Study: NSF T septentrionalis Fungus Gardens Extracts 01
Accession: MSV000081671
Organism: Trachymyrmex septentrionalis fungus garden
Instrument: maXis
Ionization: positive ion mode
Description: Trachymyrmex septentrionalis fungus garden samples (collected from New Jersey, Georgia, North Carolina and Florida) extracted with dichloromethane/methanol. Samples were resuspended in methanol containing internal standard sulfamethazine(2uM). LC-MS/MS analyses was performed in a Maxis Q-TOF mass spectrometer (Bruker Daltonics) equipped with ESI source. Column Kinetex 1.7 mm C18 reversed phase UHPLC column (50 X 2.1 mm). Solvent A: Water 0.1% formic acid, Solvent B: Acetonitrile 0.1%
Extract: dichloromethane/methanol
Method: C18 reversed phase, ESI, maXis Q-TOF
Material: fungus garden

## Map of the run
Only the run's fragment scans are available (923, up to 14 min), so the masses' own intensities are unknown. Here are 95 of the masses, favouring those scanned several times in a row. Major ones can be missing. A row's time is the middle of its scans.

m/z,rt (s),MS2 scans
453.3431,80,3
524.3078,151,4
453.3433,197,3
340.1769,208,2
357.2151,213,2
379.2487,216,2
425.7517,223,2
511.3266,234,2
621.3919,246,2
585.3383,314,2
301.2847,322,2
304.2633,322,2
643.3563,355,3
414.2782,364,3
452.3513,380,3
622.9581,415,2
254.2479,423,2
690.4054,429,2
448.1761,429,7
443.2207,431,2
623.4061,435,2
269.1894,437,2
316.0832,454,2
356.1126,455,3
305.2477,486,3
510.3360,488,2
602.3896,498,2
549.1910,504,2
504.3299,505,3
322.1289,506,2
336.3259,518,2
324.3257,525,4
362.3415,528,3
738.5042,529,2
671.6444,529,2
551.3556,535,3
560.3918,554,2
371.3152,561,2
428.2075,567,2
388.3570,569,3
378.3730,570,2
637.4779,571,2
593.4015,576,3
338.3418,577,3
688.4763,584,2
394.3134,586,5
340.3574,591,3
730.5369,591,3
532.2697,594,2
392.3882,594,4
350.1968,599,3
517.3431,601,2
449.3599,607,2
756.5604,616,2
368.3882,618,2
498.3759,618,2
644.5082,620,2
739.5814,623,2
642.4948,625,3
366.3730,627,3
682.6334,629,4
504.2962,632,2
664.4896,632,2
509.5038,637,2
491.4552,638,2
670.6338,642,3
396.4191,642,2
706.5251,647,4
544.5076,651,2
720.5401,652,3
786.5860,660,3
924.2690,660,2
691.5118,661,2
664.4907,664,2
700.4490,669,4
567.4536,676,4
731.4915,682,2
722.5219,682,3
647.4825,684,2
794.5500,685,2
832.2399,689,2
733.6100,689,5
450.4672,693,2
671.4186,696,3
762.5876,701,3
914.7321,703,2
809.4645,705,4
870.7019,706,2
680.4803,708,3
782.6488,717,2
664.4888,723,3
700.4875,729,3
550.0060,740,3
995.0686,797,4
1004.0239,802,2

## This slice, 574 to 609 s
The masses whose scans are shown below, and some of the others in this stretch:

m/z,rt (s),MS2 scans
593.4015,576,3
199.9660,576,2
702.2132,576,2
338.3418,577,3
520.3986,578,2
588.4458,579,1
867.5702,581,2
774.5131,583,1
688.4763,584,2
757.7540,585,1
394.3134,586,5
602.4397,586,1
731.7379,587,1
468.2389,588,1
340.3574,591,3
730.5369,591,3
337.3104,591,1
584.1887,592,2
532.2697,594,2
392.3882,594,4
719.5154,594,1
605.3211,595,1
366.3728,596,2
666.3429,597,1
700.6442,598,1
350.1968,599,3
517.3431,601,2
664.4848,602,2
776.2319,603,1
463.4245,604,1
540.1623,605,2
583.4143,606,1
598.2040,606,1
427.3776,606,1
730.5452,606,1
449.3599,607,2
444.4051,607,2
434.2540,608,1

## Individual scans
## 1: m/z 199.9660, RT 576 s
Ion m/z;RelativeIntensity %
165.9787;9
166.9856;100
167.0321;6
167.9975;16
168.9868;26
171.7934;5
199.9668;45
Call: Likely inorganic or metal-containing ion. (p = 0.80)

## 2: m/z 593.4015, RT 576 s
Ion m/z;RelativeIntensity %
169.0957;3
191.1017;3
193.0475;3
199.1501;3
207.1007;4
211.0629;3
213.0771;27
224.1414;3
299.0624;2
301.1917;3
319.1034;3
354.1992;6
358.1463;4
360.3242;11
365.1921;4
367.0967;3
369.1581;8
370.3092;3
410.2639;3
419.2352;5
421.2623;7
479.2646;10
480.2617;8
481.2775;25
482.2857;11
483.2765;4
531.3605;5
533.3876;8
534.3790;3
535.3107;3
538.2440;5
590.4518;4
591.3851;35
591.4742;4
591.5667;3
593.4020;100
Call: Tentative composition C32H58NaO8+.

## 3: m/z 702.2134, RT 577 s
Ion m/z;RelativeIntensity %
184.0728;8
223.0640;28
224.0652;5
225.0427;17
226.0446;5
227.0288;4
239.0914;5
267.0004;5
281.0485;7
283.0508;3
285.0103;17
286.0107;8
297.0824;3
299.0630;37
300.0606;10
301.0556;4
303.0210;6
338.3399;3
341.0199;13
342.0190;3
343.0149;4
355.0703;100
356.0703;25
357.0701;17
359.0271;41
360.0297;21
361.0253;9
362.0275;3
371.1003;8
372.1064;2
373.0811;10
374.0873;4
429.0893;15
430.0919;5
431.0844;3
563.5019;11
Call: Likely siloxane background ion. (p = 0.95)

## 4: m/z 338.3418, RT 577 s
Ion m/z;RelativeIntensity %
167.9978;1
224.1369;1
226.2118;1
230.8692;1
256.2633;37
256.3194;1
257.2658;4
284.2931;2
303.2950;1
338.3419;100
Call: Tentatively N-cyclohexylhexadecanamide, CCCCCCCCCCCCCCCC(=O)NC1CCCCC1 or a related isomer (C22H43NO, [M+H]+). This scan alone may not settle the call. (p = 0.67).
Fragment ions: 256.2633 C16H34NO+ loss of C6H10; 338.3419 C22H44NO+ precursor

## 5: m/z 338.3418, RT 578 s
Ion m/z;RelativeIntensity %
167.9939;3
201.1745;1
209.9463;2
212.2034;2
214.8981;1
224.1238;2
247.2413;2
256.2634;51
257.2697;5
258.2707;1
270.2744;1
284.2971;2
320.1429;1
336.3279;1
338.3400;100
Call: Tentatively N-cyclohexylhexadecanamide, CCCCCCCCCCCCCCCC(=O)NC1CCCCC1 or a related isomer (C22H43NO, [M+H]+). This scan alone may not settle the call. (p = 0.67).
Fragment ions: 256.2634 C16H34NO+ loss of C6H10; 338.3400 C22H44NO+ precursor

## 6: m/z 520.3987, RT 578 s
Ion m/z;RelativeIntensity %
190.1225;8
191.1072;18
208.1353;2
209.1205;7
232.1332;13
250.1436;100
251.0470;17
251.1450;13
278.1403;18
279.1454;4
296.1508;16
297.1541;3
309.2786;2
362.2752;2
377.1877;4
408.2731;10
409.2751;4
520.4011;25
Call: Tentative composition C31H54NO5+. This scan alone may not settle the call. (p = 0.77).
Fragment ions: 190.1225 C12H16NO+; 191.1072 C12H15O2+; 232.1332 C14H18NO2+; 250.1436 C14H20NO3+; 408.2731 C23H38NO5+; 520.4011 C31H54NO5+ precursor

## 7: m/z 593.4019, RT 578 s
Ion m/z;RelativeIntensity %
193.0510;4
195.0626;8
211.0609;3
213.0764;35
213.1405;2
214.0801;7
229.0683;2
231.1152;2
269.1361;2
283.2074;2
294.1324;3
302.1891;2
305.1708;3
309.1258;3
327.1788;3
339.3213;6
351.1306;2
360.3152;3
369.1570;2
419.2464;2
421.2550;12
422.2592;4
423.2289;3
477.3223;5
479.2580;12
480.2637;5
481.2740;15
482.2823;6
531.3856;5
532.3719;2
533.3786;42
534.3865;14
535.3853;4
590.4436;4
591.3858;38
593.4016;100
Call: Tentatively tris(2-ethylhexyl) 2-acetyloxypropane-1,2,3-tricarboxylate, CCCCC(CC)COC(=O)CC(CC(=O)OCC(CC)CCCC)(OC(C)=O)C(=O)OCC(CC)CCCC (C32H58O8, [M+Na]+). (p = 0.55). Likely class: Carboxylic acids and derivatives.
Fragment ions: 195.0626 C8H12NaO4+; 211.0609 C10H11O5+; 213.0764 C10H13O5+; 229.0683 C8H14NaO6+; 269.1361 C12H22NaO5+; 305.1708 C16H26NaO4+; 421.2550 C22H38NaO6+; 533.3786 C30H54NaO6+ loss of C2H4O2; 593.4016 C32H58NaO8+ precursor
Structure candidates for C32H58O8 [M+Na]+, most likely first: tris(2-ethylhexyl) 2-acetyloxypropane-1,2,3-tricarboxylate, CCCCC(CC)COC(=O)CC(CC(=O)OCC(CC)CCCC)(OC(C)=O)C(=O)OCC(CC)CCCC, p=55%; CC(=O)OC(CC(=O)OCCCCCC(C)C)(CC(=O)OCCCCCC(C)C)C(=O)OCCCCCC(C)C, p=6%; something else, p=39%

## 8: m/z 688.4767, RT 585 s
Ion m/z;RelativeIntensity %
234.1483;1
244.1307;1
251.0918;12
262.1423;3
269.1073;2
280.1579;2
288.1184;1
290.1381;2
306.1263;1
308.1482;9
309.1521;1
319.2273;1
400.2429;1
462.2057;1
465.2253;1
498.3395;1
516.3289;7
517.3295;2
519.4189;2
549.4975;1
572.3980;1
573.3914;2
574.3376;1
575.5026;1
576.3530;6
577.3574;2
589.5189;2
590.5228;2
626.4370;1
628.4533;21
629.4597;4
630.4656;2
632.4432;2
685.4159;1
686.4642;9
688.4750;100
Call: Tentative composition C38H67NNaO8+. This scan alone may not settle the call. (p = 0.77).
Fragment ions: 234.1483 C14H20NO2+; 244.1307 C13H19NNaO2+; 251.0918 C13H15O5+; 290.1381 C16H20NO4+; 308.1482 C16H22NO5+; 319.2273 C20H31O3+; 498.3395 C25H49NNaO7+; 516.3289 C28H47NNaO6+; 575.5026 C37H67O4+; 576.3530 C30H51NNaO8+; 626.4370 C36H61NNaO6+ loss of C2H6O2; 628.4533 C36H63NNaO6+ loss of C2H4O2; 629.4597 C36H64NNaO6+•; 688.4750 C38H67NNaO8+ precursor

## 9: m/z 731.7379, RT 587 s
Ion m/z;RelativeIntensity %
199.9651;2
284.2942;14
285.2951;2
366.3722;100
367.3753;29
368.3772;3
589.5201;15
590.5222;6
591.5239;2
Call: Tentative composition C48H95N2O2+. (p = 0.78).
Fragment ions: 284.2942 C18H38NO+; 366.3722 C24H48NO+

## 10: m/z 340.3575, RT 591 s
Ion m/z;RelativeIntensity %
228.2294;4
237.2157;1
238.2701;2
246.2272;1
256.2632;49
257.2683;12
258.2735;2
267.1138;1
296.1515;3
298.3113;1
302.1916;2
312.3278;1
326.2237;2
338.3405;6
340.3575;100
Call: The ion is C22H46NO+. This scan alone may not settle the call. (p = 0.92).
Fragment ions: 256.2632 C16H34NO+ loss of C6H12; 340.3575 C22H46NO+ precursor

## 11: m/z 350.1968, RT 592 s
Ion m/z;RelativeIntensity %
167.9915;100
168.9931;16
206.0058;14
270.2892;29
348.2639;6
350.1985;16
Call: Tentative composition C20H32NS2+. This scan alone may not settle the call.

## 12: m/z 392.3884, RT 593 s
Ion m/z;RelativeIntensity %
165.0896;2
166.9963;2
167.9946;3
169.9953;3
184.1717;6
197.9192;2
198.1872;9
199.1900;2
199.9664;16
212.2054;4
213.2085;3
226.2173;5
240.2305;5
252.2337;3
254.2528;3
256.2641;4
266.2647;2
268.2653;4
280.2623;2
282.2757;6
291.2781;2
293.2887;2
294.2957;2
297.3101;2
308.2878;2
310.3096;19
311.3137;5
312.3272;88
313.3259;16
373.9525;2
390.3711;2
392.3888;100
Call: Tentative composition C26H50NO+. This scan alone may not settle the call. (p = 0.80).
Fragment ions: 226.2173 C14H28NO+; 256.2641 C16H34NO+; 310.3096 C20H40NO+ loss of C6H10; 312.3272 C20H42NO+ loss of C6H8; 392.3888 C26H50NO+ precursor

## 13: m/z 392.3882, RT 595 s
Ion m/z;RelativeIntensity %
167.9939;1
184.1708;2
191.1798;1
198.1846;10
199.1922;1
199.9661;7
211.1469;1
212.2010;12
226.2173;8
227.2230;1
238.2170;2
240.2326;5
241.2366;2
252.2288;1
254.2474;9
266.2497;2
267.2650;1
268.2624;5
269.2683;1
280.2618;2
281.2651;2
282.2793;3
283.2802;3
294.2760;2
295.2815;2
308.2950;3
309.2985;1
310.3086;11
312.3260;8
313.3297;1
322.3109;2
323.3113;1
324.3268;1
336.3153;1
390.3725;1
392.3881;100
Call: Tentatively N-octyloctadeca-9,12-dienamide, CCCCCC=CCC=CCCCCCCCC(=O)NCCCCCCCC or a related isomer (C26H49NO, [M+H]+). (p = 0.50).
Fragment ions: 191.1798 C14H23+; 198.1846 C12H24NO+; 212.2010 C13H26NO+; 226.2173 C14H28NO+; 238.2170 C15H28NO+; 240.2326 C15H30NO+; 254.2474 C16H32NO+; 268.2624 C17H34NO+; 282.2793 C18H36NO+; 308.2950 C20H38NO+ loss of C6H12; 310.3086 C20H40NO+ loss of C6H10; 312.3260 C20H42NO+ loss of C6H8; 322.3109 C21H40NO+ loss of C5H10; 324.3268 C21H42NO+ loss of C5H8; 392.3881 C26H50NO+ precursor
Structure candidates for C26H49NO [M+H]+, most likely first: N-octyloctadeca-9,12-dienamide, CCCCCC=CCC=CCCCCCCCC(=O)NCCCCCCCC, p=18%; something else, p=82%

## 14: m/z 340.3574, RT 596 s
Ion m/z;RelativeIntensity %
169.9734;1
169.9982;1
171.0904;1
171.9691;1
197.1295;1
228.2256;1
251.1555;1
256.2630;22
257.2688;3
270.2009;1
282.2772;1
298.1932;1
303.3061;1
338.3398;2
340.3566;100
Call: The ion is C22H46NO+. This scan alone may not settle the call. (p = 0.92).
Fragment ions: 256.2630 C16H34NO+ loss of C6H12; 340.3566 C22H46NO+ precursor

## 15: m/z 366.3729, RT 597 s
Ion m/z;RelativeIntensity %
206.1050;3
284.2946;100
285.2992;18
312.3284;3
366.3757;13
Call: Tentatively N-cyclohexyloctadecanamide, CCCCCCCCCCCCCCCCCC(=O)NC1CCCCC1 or a related isomer (C24H47NO, [M+H]+). (p = 0.66).
Fragment ions: 284.2946 C18H38NO+ loss of C6H10; 366.3757 C24H48NO+ precursor

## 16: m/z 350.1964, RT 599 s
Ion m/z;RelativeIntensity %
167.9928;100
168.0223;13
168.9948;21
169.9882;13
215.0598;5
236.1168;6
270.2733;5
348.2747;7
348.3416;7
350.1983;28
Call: Likely formula C20H31NS2 ([M+H]+, ion C20H32NS2+). (p = 0.82). Likely class: Benzothiazoles. This scan alone may not settle the call.
Fragment ions: 167.9928 C7H6NS2+; 350.1983 C20H32NS2+ precursor
Structure candidates for C20H31NS2 [M+H]+, most likely first: CCCCCCCCCCCCCSc1nc2ccccc2s1 (in silico), p=12%; something else, p=88%

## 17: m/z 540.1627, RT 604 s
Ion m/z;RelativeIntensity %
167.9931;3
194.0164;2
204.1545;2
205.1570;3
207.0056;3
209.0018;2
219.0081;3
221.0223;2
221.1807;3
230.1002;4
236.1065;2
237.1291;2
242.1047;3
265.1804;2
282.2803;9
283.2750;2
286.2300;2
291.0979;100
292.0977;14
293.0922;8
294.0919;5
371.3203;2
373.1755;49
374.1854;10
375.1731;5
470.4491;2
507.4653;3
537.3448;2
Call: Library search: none. Candidate ion formulas, none certain: C29H27NNaO8+ 0.22.

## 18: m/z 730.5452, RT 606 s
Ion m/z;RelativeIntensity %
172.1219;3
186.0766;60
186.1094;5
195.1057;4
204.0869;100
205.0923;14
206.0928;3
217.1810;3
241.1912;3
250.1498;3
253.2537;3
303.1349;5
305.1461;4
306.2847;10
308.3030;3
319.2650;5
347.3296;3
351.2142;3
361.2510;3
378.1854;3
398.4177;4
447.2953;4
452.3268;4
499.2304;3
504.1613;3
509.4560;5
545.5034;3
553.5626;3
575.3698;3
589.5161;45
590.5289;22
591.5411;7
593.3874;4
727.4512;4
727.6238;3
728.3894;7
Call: Tentative composition C40H76NO10+. Another ion of the same compound would help confirm this. (p = 0.58).
Fragment ions: 186.0766 C8H12NO4+; 204.0869 C8H14NO5+; 509.4560 C32H61O4+; 589.5161 C38H69O4+; 590.5289 C38H70O4+•

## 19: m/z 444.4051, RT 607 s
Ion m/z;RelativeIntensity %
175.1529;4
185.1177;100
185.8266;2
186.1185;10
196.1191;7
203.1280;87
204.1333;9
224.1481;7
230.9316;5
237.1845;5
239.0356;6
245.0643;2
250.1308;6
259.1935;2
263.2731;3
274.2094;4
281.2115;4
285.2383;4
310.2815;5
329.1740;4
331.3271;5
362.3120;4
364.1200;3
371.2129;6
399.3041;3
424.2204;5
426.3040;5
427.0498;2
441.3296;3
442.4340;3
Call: Tentative composition C26H54NO4+. (p = 0.83). Likely class: Fatty Acyls. This scan alone may not settle the call.
Fragment ions: 185.1177 C10H17O3+; 203.1280 C10H19O4+; 237.1845 C15H25O2+
Structure candidates for C26H50O4 [M+NH4]+, most likely first: Dioctyl sebacate, CCCCCCCCOC(=O)CCCCCCCCC(=O)OCCCCCCCC, p=22%; bis (2ethylhexyl) sebacate, CCCCC(CC)COC(=O)CCCCCCCCC(=O)OCC(CC)CCCC, p=9%; something else, p=69%

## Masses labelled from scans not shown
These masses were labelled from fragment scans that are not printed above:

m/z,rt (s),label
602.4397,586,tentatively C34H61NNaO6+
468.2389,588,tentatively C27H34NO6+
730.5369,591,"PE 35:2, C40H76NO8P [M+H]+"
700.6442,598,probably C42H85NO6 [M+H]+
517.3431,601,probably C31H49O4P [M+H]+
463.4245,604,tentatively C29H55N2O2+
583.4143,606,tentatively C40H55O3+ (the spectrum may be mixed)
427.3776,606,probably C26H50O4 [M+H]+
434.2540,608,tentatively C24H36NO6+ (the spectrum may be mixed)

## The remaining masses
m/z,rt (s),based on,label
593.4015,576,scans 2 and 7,"tentatively tris(2-ethylhexyl) 2-acetyloxypropane-1,2,3-tricarboxylate, C32H58O8 [M+Na]+, usually a lab contaminant"
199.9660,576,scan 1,probably an inorganic or metal-containing ion
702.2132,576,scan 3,probably a siloxane background ion
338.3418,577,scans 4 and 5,"tentatively N-cyclohexylhexadecanamide or an isomer, C22H43NO [M+H]+, usually a lab contaminant"
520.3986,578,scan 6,tentatively C31H54NO5+
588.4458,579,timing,"probably [M+NH4]+ of the molecule that gives 593.4015 (C32H58O8), usually a lab contaminant"
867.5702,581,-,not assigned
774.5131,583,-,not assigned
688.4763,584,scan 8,tentatively C38H67NNaO8+
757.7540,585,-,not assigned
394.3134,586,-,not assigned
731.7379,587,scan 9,tentatively C48H95N2O2+
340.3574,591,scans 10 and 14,probably C22H46NO+
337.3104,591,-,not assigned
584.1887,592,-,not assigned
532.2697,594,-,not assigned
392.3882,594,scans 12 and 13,"tentatively N-octyloctadeca-9,12-dienamide or an isomer, C26H49NO [M+H]+"
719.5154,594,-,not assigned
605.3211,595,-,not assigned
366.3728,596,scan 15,"tentatively N-cyclohexyloctadecanamide or an isomer, C24H47NO [M+H]+, usually a lab contaminant"
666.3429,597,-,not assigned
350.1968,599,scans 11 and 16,probably C20H31NS2 [M+H]+
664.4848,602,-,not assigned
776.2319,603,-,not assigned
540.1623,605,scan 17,not assigned
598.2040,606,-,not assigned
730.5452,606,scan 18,tentatively C40H76NO10+
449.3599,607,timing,probably [M+Na]+ of the molecule that gives 427.3776 (C26H50O4)
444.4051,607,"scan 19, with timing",probably [M+NH4]+ of the molecule that gives 427.3776 (C26H50O4)

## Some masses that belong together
- At 576 s, 2 masses probably come from one molecule, tentatively tris(2-ethylhexyl) 2-acetyloxypropane-1,2,3-tricarboxylate (C32H58O8), usually a lab contaminant: 593.4015 [M+Na]+ and 588.4458 [M+NH4]+.
- At 606 s, 3 masses probably come from one molecule, C26H50O4: 427.3776 [M+H]+, 449.3599 [M+Na]+ and 444.4051 [M+NH4]+.